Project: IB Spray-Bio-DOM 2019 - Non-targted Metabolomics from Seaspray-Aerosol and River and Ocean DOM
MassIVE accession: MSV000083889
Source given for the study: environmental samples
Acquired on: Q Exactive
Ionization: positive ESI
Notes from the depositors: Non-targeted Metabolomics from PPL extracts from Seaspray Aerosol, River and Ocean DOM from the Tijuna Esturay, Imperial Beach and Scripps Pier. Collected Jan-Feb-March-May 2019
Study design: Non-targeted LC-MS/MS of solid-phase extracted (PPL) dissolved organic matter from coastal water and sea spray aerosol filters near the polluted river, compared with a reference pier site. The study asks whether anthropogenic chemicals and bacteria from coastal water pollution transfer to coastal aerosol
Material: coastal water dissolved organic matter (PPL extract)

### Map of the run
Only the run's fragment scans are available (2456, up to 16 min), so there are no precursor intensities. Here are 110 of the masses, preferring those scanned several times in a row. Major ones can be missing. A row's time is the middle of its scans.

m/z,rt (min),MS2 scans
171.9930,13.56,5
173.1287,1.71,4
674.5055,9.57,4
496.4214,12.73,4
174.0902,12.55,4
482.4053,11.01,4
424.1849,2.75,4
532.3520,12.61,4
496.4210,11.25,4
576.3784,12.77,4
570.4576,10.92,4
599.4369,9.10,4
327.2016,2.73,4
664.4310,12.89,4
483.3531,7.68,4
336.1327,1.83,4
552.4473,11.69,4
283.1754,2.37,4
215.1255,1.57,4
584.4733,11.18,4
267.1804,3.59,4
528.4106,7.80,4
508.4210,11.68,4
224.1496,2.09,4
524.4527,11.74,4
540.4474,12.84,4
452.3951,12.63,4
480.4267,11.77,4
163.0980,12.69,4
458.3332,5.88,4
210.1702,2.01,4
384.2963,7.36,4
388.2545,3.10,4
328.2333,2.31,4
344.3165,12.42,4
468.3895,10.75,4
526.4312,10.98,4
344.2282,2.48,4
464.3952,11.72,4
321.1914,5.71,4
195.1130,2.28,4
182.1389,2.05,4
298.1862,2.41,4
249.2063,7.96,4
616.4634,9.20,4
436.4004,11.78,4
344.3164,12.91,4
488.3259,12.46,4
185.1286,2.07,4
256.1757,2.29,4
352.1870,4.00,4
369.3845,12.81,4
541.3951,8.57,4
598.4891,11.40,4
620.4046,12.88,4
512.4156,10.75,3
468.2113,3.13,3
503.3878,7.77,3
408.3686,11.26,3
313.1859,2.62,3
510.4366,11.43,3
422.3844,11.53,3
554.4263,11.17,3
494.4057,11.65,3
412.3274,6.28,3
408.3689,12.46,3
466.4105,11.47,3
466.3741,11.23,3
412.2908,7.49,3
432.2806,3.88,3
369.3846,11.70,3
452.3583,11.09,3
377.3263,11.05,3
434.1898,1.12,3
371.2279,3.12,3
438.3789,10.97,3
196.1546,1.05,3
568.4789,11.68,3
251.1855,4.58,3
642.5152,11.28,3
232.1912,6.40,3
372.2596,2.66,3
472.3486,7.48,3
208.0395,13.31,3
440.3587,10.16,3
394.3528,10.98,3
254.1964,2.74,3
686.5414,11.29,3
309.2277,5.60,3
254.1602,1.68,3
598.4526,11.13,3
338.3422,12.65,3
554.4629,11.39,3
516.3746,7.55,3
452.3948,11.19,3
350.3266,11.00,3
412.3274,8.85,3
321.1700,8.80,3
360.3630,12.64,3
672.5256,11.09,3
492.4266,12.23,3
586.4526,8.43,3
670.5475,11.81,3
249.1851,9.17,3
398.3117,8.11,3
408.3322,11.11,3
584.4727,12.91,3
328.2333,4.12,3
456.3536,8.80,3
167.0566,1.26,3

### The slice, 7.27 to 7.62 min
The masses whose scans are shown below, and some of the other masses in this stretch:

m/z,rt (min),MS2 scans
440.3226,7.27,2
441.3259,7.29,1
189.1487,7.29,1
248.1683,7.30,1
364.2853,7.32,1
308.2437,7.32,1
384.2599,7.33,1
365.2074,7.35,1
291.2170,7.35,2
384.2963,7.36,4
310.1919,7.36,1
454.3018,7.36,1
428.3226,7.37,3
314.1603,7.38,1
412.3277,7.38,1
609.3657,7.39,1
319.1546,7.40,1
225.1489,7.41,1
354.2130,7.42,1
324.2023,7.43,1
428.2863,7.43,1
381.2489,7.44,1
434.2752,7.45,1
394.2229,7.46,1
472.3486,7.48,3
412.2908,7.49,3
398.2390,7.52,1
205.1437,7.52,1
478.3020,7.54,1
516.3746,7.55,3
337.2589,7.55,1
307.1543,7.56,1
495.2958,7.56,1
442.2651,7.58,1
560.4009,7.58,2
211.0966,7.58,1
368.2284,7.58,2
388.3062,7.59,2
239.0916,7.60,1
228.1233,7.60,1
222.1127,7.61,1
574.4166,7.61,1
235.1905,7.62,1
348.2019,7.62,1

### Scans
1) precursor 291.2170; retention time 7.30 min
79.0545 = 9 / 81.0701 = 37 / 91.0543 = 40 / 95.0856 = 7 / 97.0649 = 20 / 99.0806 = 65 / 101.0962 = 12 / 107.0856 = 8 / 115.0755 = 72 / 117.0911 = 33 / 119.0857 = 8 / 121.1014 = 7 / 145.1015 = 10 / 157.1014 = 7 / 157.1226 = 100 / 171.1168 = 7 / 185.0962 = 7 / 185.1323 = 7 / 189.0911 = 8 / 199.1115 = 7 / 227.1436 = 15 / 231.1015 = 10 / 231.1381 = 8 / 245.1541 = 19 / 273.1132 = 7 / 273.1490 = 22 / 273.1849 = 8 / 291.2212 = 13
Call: Tentative composition C15H31O5+. Estimated probability 0.59.
Peak formulas, by exact mass: 157.1226 C9H17O2+ (C6H14O3 lost); 157.1014 C12H13+; 145.1015 C11H13+; 121.1014 C9H13+; 119.0857 C9H11+; 117.0911 C6H13O2+ (C9H18O3 lost); 115.0755 C6H11O2+ (C9H20O3 lost); 107.0856 C8H11+; 101.0962 C6H13O+ (C9H18O4 lost); 99.0806 C6H11O+ (C9H20O4 lost); 97.0649 C6H9O+; 95.0856 C7H11+; 91.0543 C7H7+; 81.0701 C6H9+; 79.0545 C6H7+

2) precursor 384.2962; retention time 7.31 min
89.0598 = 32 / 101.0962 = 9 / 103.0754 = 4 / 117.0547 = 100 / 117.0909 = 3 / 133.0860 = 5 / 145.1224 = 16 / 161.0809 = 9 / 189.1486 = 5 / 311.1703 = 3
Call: C18H42NO7+; most likely C18H38O7 as [M+NH4]+. No structure assigned. Estimated probability 0.86. Class: Organooxygen compounds.
Structure candidates for C18H38O7 [M+NH4]+, most likely first: CCCCOCCOCCOCCOCCOCCOCCOCC 0.18; none of these 0.82
Peak formulas, by exact mass: 189.1486 C10H21O3+; 161.0809 C7H13O4+; 145.1224 C8H17O2+; 117.0547 C5H9O3+; 101.0962 C6H13O+; 89.0598 C4H9O2+

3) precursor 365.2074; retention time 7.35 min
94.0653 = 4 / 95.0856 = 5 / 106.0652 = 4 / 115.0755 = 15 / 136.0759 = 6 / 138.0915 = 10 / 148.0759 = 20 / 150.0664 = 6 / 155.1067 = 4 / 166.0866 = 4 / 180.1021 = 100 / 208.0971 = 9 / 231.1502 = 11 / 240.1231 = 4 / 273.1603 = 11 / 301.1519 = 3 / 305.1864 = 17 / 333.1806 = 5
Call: C19H29N2O5+; most likely C19H28N2O5 as [M+H]+. No structure assigned. Estimated probability 0.86.
Peak formulas, by exact mass: 333.1806 C18H25N2O4+ (CH4O lost); 305.1864 C17H25N2O3+ (C2H4O2 lost); 273.1603 C16H21N2O2+ (C3H8O3 lost); 231.1502 C14H19N2O+ (C5H10O4 lost); 208.0971 C11H14NO3+ (C8H15NO2 lost); 180.1021 C10H14NO2+ (C9H15NO3 lost); 155.1067 C9H15O2+; 148.0759 C9H10NO+; 138.0915 C8H12NO+; 136.0759 C8H10NO+; 115.0755 C6H11O2+; 95.0856 C7H11+

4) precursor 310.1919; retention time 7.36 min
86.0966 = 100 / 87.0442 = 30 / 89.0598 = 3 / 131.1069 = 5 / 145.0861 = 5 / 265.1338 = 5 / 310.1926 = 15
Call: Best structure, with high confidence: Benzydamine, CN(C)CCCOc1nn(Cc2ccccc2)c2ccccc12 (C19H23N3O, [M+H]+). Estimated probability 1.00. Class: Benzopyrazoles.
Structure candidates for C19H23N3O [M+H]+, most likely first: Benzydamine, CN(C)CCCOc1nn(Cc2ccccc2)c2ccccc12 1.00; none of these 0.00
Peak formulas, by exact mass: 310.1926 precursor; 265.1338 C17H17N2O+ (C2H7N lost); 86.0966 C5H12N+ from *CCCN(C)C

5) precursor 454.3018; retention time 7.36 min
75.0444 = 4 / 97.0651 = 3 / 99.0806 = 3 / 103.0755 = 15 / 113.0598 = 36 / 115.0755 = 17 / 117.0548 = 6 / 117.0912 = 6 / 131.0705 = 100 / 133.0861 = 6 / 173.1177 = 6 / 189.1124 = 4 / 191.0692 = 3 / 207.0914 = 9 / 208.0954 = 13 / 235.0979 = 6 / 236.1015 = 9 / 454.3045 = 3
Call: Tentative composition C21H44NO9+. Estimated probability 0.66.
Peak formulas, by exact mass: 454.3045 precursor; 189.1124 C9H17O4+; 173.1177 C9H17O3+; 131.0705 C6H11O3+; 117.0912 C6H13O2+; 117.0548 C5H9O3+; 115.0755 C6H11O2+; 113.0598 C6H9O2+; 103.0755 C5H11O2+

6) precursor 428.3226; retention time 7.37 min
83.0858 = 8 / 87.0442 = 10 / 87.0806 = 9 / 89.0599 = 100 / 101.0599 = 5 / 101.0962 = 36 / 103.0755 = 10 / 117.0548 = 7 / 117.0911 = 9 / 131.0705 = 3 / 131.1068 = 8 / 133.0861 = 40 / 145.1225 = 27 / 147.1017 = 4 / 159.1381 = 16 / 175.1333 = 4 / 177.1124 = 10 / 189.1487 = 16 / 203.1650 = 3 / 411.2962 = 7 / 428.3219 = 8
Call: C20H46NO8+; most likely C20H42O8 as [M+NH4]+. No structure assigned. Estimated probability 0.92. Class: Organooxygen compounds.
Peak formulas, by exact mass: 428.3219 precursor; 411.2962 C20H43O8+ (NH3 lost); 189.1487 C10H21O3+; 177.1124 C8H17O4+; 159.1381 C9H19O2+; 145.1225 C8H17O2+; 131.1068 C7H15O2+; 117.0911 C6H13O2+; 117.0548 C5H9O3+; 103.0755 C5H11O2+; 101.0962 C6H13O+; 101.0599 C5H9O2+; 89.0599 C4H9O2+; 87.0806 C5H11O+; 87.0442 C4H7O2+; 83.0858 C6H11+

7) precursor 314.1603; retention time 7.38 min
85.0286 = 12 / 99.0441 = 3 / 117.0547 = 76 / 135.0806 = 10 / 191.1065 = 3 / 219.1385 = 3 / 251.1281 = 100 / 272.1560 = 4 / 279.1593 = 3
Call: Ion formula C15H24NO6+; adduct and structure open. Estimated probability 0.99.
Peak formulas, by exact mass: 251.1281 C14H19O4+ (CH5NO2 lost); 135.0806 C9H11O+ (C6H13NO5 lost); 117.0547 C5H9O3+ (C10H15NO3 lost); 85.0286 C4H5O2+

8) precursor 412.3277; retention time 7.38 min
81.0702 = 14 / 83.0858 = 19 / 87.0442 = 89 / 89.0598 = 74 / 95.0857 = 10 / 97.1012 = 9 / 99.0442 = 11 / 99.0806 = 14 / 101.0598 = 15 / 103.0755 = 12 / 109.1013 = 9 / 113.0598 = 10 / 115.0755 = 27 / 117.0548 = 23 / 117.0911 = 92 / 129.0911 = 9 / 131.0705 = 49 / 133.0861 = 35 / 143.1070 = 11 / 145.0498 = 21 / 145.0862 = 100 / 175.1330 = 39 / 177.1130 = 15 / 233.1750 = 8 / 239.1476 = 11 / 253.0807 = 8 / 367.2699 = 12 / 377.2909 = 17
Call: C20H46NO7+; most likely C20H42O7 as [M+NH4]+. No structure assigned. Estimated probability 0.88.
Peak formulas, by exact mass: 377.2909 C20H41O6+ (H2O + NH3 lost); 367.2699 C18H39O7+ (C2H7N lost); 177.1130 C8H17O4+; 175.1330 C9H19O3+; 145.0862 C7H13O3+; 145.0498 C6H9O4+; 143.1070 C8H15O2+; 131.0705 C6H11O3+; 129.0911 C7H13O2+; 117.0911 C6H13O2+; 117.0548 C5H9O3+; 115.0755 C6H11O2+; 113.0598 C6H9O2+; 109.1013 C8H13+; 103.0755 C5H11O2+; 101.0598 C5H9O2+; 99.0806 C6H11O+; 99.0442 C5H7O2+; 97.1012 C7H13+; 95.0857 C7H11+; 89.0598 C4H9O2+; 87.0442 C4H7O2+; 83.0858 C6H11+; 81.0702 C6H9+

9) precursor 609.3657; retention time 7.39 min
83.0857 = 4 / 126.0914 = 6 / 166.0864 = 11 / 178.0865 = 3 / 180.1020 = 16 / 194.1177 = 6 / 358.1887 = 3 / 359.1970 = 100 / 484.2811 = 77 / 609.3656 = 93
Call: C34H49N4O6+; most likely C34H48N4O6 as [M+H]+. No structure assigned. Estimated probability 0.73.
Structure candidates for C34H48N4O6 [M+H]+, most likely first: CCC1C(=O)NC(C(C)C2=NC(=Cc3[nH]c(CC4NC(=O)C(C)C4CC)c(C)c3CCC(=O)O)C(CCC(=O)O)=C2C)C1C 0.16; CCC1=C(C)C(Cc2[nH]c(CC3N=C(CC4NC(=O)C(C)C4CC)C(C)=C3CCC(=O)O)c(CCC(=O)OC)c2C)NC1=O (in silico) 0.04; none of these 0.80
Peak formulas, by exact mass: 609.3656 precursor; 484.2811 C27H38N3O5+ (C7H11NO lost); 359.1970 C20H27N2O4+; 194.1177 C11H16NO2+; 180.1020 C10H14NO2+; 166.0864 C9H12NO2+; 126.0914 C7H12NO+; 83.0857 C6H11+

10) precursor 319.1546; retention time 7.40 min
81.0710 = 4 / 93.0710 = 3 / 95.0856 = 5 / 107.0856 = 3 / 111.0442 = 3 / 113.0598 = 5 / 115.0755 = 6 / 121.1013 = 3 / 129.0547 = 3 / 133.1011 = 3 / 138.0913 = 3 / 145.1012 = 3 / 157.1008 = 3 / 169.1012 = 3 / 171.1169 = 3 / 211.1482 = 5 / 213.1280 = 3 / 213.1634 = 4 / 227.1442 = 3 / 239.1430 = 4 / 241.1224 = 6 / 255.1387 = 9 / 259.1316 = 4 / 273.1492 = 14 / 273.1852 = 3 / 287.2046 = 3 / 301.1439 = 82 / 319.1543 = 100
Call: C18H23O5+; most likely C18H22O5 as [M+H]+. No structure assigned. Estimated probability 0.84.
Peak formulas, by exact mass: 319.1543 precursor; 301.1439 C18H21O4+ (H2O lost); 273.1492 C17H21O3+ (CH2O2 lost); 255.1387 C17H19O2+ (CH2O2 + H2O lost); 241.1224 C16H17O2+ (C2H6O3 lost); 239.1430 C17H19O+ (CH4O4 lost); 213.1634 C16H21+ (C2H2O5 lost); 211.1482 C16H19+ (C2H4O5 lost); 171.1169 C13H15+ (C5H8O5 lost); 145.1012 C11H13+ (C7H10O5 lost); 115.0755 C6H11O2+; 113.0598 C6H9O2+; 107.0856 C8H11+; 95.0856 C7H11+

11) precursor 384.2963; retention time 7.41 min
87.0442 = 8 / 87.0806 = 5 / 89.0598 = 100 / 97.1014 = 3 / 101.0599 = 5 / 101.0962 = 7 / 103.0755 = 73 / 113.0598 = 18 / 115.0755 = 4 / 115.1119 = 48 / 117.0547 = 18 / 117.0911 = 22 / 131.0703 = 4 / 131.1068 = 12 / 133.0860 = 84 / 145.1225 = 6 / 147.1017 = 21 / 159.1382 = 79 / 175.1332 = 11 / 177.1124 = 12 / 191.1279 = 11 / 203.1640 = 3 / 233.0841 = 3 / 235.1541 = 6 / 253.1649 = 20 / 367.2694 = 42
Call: C18H42NO7+; most likely C18H38O7 as [M+NH4]+. No structure assigned. Estimated probability 0.99. Class: Organooxygen compounds.
Peak formulas, by exact mass: 367.2694 C18H39O7+ (NH3 lost); 253.1649 C11H25O6+ (C7H17NO lost); 191.1279 C9H19O4+; 177.1124 C8H17O4+; 175.1332 C9H19O3+; 159.1382 C9H19O2+; 147.1017 C7H15O3+; 145.1225 C8H17O2+; 131.1068 C7H15O2+; 117.0911 C6H13O2+; 117.0547 C5H9O3+; 115.1119 C7H15O+; 113.0598 C6H9O2+; 103.0755 C5H11O2+; 101.0962 C6H13O+; 101.0599 C5H9O2+; 89.0598 C4H9O2+; 87.0806 C5H11O+; 87.0442 C4H7O2+

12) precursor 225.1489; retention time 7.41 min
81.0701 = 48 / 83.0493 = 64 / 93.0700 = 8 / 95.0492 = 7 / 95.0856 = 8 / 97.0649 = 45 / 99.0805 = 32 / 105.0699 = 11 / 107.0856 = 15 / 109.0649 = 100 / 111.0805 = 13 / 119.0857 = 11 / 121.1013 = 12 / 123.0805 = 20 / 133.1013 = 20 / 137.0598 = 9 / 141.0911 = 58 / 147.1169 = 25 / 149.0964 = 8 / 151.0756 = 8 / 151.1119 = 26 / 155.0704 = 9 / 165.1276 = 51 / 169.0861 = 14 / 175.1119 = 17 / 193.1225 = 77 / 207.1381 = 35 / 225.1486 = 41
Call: C13H21O3+; most likely C13H20O3 as [M+H]+. No structure assigned. Estimated probability 1.00.
Peak formulas, by exact mass: 225.1486 precursor; 207.1381 C13H19O2+ (H2O lost); 193.1225 C12H17O2+ (CH4O lost); 175.1119 C12H15O+; 169.0861 C9H13O3+ (C4H8 lost); 165.1276 C11H17O+ (C2H4O2 lost); 155.0704 C8H11O3+ (C5H10 lost); 151.1119 C10H15O+ (C3H6O2 lost); 151.0756 C9H11O2+ (C4H10O lost); 149.0964 C10H13O+ (C3H8O2 lost); 147.1169 C11H15+ (C2H6O3 lost); 141.0911 C8H13O2+ (C5H8O lost); 137.0598 C8H9O2+ (C5H12O lost); 123.0805 C8H11O+ (C5H10O2 lost); 121.1013 C9H13+ (C4H8O3 lost); 119.0857 C9H11+ (C4H10O3 lost); 111.0805 C7H11O+ (C6H10O2 lost); 109.0649 C7H9O+ (C6H12O2 lost); 107.0856 C8H11+ (C5H10O3 lost); 105.0699 C8H9+ (C5H12O3 lost); 99.0805 C6H11O+ (C7H10O2 lost); 97.0649 C6H9O+ (C7H12O2 lost); 95.0856 C7H11+ (C6H10O3 lost); 95.0492 C6H7O+ (C7H14O2 lost); 93.0700 C7H9+ (C6H12O3 lost); 83.0493 C5H7O+ (C8H14O2 lost); 81.0701 C6H9+ (C7H12O3 lost)

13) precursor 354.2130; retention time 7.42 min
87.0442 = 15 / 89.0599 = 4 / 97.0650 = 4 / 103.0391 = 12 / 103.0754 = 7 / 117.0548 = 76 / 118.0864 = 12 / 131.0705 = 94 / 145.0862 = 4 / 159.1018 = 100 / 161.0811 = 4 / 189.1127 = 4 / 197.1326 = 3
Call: Candidate ion formulas, none certain: C15H32NO8+, score 0.62. Under C15H32NO8+: peaks explained: 189.1127 C9H17O4+, 161.0811 C7H13O4+, 159.1018 C8H15O3+, 145.0862 C7H13O3+, 131.0705 C6H11O3+, 117.0548 C5H9O3+, 103.0754 C5H11O2+, 103.0391 C4H7O3+, 87.0442 C4H7O2+.

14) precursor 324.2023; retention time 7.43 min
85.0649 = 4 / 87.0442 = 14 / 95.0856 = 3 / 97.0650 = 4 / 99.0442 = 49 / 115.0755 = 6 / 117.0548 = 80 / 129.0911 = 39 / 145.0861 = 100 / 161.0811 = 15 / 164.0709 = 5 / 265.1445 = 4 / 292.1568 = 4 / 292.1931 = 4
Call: C14H30NO7+; most likely C14H26O7 as [M+NH4]+. No structure assigned. Estimated probability 0.76.
Peak formulas, by exact mass: 164.0709 C9H10NO2+; 161.0811 C7H13O4+ (C7H17NO3 lost); 145.0861 C7H13O3+ (C7H17NO4 lost); 129.0911 C7H13O2+ (C7H17NO5 lost); 117.0548 C5H9O3+; 115.0755 C6H11O2+; 99.0442 C5H7O2+; 87.0442 C4H7O2+

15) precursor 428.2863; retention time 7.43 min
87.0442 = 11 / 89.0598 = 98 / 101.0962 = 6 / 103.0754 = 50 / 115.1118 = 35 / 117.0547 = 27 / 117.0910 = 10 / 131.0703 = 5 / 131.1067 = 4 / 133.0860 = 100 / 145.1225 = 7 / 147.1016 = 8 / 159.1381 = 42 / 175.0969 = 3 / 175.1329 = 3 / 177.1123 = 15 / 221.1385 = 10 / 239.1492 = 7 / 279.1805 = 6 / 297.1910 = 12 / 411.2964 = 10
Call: Ion formula C19H42NO9+; adduct and structure open. Another ion of the same compound would help confirm this. Estimated probability 0.92.
Peak formulas, by exact mass: 297.1910 C13H29O7+ (C6H13NO2 lost); 279.1805 C13H27O6+ (C6H15NO3 lost); 239.1492 C10H23O6+ (C9H19NO3 lost); 221.1385 C10H21O5+; 177.1123 C8H17O4+; 159.1381 C9H19O2+; 147.1016 C7H15O3+; 145.1225 C8H17O2+; 131.1067 C7H15O2+; 131.0703 C6H11O3+; 117.0910 C6H13O2+; 117.0547 C5H9O3+; 115.1118 C7H15O+; 103.0754 C5H11O2+; 101.0962 C6H13O+; 89.0598 C4H9O2+; 87.0442 C4H7O2+

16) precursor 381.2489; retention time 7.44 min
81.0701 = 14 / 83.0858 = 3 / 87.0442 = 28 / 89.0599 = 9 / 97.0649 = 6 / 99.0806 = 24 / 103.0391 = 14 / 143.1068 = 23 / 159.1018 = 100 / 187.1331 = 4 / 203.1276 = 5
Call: C18H37O8+; most likely C18H36O8 as [M+H]+. No structure assigned. Estimated probability 0.84.
Peak formulas, by exact mass: 203.1276 C10H19O4+ (C8H18O4 lost); 159.1018 C8H15O3+; 143.1068 C8H15O2+; 103.0391 C4H7O3+; 99.0806 C6H11O+; 97.0649 C6H9O+; 89.0599 C4H9O2+; 87.0442 C4H7O2+; 81.0701 C6H9+

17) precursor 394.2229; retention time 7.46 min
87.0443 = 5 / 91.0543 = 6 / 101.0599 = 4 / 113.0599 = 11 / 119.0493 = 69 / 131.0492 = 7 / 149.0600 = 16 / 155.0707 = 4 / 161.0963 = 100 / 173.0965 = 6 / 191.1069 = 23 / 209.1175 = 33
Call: C21H32NO6+; most likely C21H28O6 as [M+NH4]+. No structure assigned. Estimated probability 0.96. Class: Benzene and substituted derivatives.
Structure candidates for C21H28O6 [M+NH4]+, most likely first: Bisphenol A bis(2,3-dihydroxypropyl) ether, CC(C)(c1ccc(OCC(O)CO)cc1)c1ccc(OCC(O)CO)cc1 0.33; CC(C)(c1ccccc1OCC(O)CO)c1ccccc1OCC(O)CO 0.04; none of these 0.63
Peak formulas, by exact mass: 209.1175 C12H17O3+ (C9H15NO3 lost); 191.1069 C12H15O2+; 173.0965 C12H13O+; 161.0963 C11H13O+; 149.0600 C9H9O2+; 131.0492 C9H7O+; 119.0493 C8H7O+; 113.0599 C6H9O2+; 101.0599 C5H9O2+; 91.0543 C7H7+; 87.0443 C4H7O2+

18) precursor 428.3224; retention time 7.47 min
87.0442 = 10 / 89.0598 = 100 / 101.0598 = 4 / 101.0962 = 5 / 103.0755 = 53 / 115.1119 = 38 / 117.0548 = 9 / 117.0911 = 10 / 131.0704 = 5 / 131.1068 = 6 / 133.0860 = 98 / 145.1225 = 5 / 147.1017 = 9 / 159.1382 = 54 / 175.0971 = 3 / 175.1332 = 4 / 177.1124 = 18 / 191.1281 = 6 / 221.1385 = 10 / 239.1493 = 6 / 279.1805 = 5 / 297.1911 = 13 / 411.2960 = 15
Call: C20H46NO8+; most likely C20H42O8 as [M+NH4]+. No structure assigned. Estimated probability 0.99. Class: Organooxygen compounds.
Structure candidates for C20H42O8 [M+NH4]+, most likely first: CCC(C)COCCOCCOCCOCCOCCOCCOCCOC 0.07; CCCCCOCCOCCOCCOCCOCCOCCOCCOC 0.06; none of these 0.87
Peak formulas, by exact mass: 411.2960 C20H43O8+ (NH3 lost); 297.1911 C13H29O7+ (C7H17NO lost); 239.1493 C10H23O6+ (C10H23NO2 lost); 221.1385 C10H21O5+; 191.1281 C9H19O4+; 177.1124 C8H17O4+; 175.1332 C9H19O3+; 159.1382 C9H19O2+; 147.1017 C7H15O3+; 145.1225 C8H17O2+; 131.1068 C7H15O2+; 131.0704 C6H11O3+; 117.0911 C6H13O2+; 117.0548 C5H9O3+; 115.1119 C7H15O+; 103.0755 C5H11O2+; 101.0962 C6H13O+; 89.0598 C4H9O2+; 87.0442 C4H7O2+

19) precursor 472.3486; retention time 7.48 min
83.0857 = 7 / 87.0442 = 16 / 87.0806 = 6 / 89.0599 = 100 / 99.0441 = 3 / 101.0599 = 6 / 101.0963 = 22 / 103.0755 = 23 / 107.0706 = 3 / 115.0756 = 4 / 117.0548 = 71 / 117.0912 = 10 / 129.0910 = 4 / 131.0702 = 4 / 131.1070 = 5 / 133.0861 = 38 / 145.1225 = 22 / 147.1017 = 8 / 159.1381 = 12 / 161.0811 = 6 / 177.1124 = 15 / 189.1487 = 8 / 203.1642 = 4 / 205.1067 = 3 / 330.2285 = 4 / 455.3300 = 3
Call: C22H50NO9+; most likely C22H46O9 as [M+NH4]+. No structure assigned. Estimated probability 0.94. Class: Organooxygen compounds.
Peak formulas, by exact mass: 203.1642 C11H23O3+; 189.1487 C10H21O3+; 177.1124 C8H17O4+; 161.0811 C7H13O4+; 159.1381 C9H19O2+; 147.1017 C7H15O3+; 145.1225 C8H17O2+; 131.1070 C7H15O2+; 131.0702 C6H11O3+; 117.0912 C6H13O2+; 117.0548 C5H9O3+; 103.0755 C5H11O2+; 101.0963 C6H13O+; 101.0599 C5H9O2+; 89.0599 C4H9O2+; 87.0806 C5H11O+; 87.0442 C4H7O2+; 83.0857 C6H11+

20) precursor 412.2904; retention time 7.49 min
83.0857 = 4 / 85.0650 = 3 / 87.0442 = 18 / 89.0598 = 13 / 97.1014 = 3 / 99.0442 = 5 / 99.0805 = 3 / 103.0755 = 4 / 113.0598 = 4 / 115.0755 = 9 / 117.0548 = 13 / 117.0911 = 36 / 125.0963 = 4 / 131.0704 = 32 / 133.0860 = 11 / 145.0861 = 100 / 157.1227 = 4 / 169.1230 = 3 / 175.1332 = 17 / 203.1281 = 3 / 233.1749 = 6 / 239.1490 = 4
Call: C19H42NO8+; most likely C19H38O8 as [M+NH4]+. No structure assigned. Estimated probability 0.83.
Structure candidates for C19H38O8 [M+NH4]+, most likely first: CCCCOCCOCCOCCOCCOCCOCCC(=O)OCC 0.46; CCC(C)COCCOCCOCCOCCOCCOCCC(=O)OC 0.04; none of these 0.50
Peak formulas, by exact mass: 233.1749 C12H25O4+ (C7H17NO4 lost); 175.1332 C9H19O3+; 157.1227 C9H17O2+; 145.0861 C7H13O3+; 131.0704 C6H11O3+; 125.0963 C8H13O+; 117.0911 C6H13O2+; 117.0548 C5H9O3+; 115.0755 C6H11O2+; 113.0598 C6H9O2+; 99.0442 C5H7O2+; 89.0598 C4H9O2+; 87.0442 C4H7O2+; 83.0857 C6H11+

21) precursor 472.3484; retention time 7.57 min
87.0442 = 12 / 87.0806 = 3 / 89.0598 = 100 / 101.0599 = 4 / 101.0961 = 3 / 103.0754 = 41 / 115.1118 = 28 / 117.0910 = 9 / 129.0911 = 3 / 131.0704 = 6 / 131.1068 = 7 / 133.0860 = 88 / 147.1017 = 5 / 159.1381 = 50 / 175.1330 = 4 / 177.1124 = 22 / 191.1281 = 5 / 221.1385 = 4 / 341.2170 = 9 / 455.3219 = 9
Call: C22H50NO9+; most likely C22H46O9 as [M+NH4]+. No structure assigned. Estimated probability 0.98. Class: Organooxygen compounds.
Peak formulas, by exact mass: 455.3219 C22H47O9+ (NH3 lost); 341.2170 C15H33O8+ (C7H17NO lost); 221.1385 C10H21O5+; 191.1281 C9H19O4+; 177.1124 C8H17O4+; 159.1381 C9H19O2+; 147.1017 C7H15O3+; 131.1068 C7H15O2+; 131.0704 C6H11O3+; 117.0910 C6H13O2+; 115.1118 C7H15O+; 103.0754 C5H11O2+; 101.0599 C5H9O2+; 89.0598 C4H9O2+; 87.0442 C4H7O2+

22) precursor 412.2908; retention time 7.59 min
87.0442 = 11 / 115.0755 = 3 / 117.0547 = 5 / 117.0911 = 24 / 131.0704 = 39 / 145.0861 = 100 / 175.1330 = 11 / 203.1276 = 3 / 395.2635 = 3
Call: C19H42NO8+; most likely C19H38O8 as [M+NH4]+. No structure assigned. Estimated probability 0.84.
Structure candidates for C19H38O8 [M+NH4]+, most likely first: CCCCOCCOCCOCCOCCOCCOCCC(=O)OCC 0.46; CCC(C)COCCOCCOCCOCCOCCOCCC(=O)OC 0.04; none of these 0.50
Peak formulas, by exact mass: 175.1330 C9H19O3+; 145.0861 C7H13O3+; 131.0704 C6H11O3+; 117.0911 C6H13O2+; 117.0547 C5H9O3+; 87.0442 C4H7O2+

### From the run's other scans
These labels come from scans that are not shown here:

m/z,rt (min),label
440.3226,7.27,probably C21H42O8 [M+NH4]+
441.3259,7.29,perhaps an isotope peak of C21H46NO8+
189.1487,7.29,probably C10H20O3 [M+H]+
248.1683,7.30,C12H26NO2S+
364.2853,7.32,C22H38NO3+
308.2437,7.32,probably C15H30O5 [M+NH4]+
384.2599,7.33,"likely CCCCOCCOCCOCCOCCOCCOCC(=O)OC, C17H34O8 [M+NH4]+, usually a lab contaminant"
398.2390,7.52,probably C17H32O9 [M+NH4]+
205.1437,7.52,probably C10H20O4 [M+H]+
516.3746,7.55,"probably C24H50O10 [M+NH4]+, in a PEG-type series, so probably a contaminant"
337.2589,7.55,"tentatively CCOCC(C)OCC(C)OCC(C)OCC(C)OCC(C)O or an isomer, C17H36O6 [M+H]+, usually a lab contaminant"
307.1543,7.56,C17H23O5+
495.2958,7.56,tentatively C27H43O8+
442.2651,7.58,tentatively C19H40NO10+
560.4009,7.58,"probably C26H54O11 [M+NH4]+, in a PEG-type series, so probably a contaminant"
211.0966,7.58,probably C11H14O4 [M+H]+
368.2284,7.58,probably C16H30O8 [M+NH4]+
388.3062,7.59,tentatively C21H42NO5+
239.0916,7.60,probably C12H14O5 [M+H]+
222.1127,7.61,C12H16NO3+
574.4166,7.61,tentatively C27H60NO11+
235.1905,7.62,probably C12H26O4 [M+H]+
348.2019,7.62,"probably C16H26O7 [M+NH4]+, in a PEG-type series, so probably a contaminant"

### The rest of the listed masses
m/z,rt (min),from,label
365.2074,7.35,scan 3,probably C19H28N2O5 [M+H]+
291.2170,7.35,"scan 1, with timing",probably [M+H]+ of the molecule that gives 308.2437 (C15H30O5)
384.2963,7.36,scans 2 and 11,"probably C18H38O7 [M+NH4]+, in a PEG-type series, so probably a contaminant"
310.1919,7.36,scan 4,"Benzydamine, C19H23N3O [M+H]+"
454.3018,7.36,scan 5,tentatively C21H44NO9+
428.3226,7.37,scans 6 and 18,"probably C20H42O8 [M+NH4]+, in a PEG-type series, so probably a contaminant"
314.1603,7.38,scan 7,C15H24NO6+
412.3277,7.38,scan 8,probably C20H42O7 [M+NH4]+
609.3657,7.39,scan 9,probably C34H48N4O6 [M+H]+
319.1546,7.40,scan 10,probably C18H22O5 [M+H]+
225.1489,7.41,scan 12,probably C13H20O3 [M+H]+
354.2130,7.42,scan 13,unknown
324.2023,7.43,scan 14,probably C14H26O7 [M+NH4]+
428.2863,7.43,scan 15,probably C19H42NO9+
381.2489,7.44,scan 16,probably C18H36O8 [M+H]+
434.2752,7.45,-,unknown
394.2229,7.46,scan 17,probably C21H28O6 [M+NH4]+
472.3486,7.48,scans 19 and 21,"probably C22H46O9 [M+NH4]+, in a PEG-type series, so probably a contaminant"
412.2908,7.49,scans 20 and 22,probably C19H38O8 [M+NH4]+
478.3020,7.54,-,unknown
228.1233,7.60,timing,probably [M+NH4]+ of the molecule that gives 211.0966 (C11H14O4)

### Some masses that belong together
- At 7.32 min, 2 masses probably come from one molecule, C15H30O5: 308.2437 [M+NH4]+ and 291.2170 [M+H]+.
- At 7.58 min, 2 masses probably come from one molecule, C11H14O4: 211.0966 [M+H]+ and 228.1233 [M+NH4]+.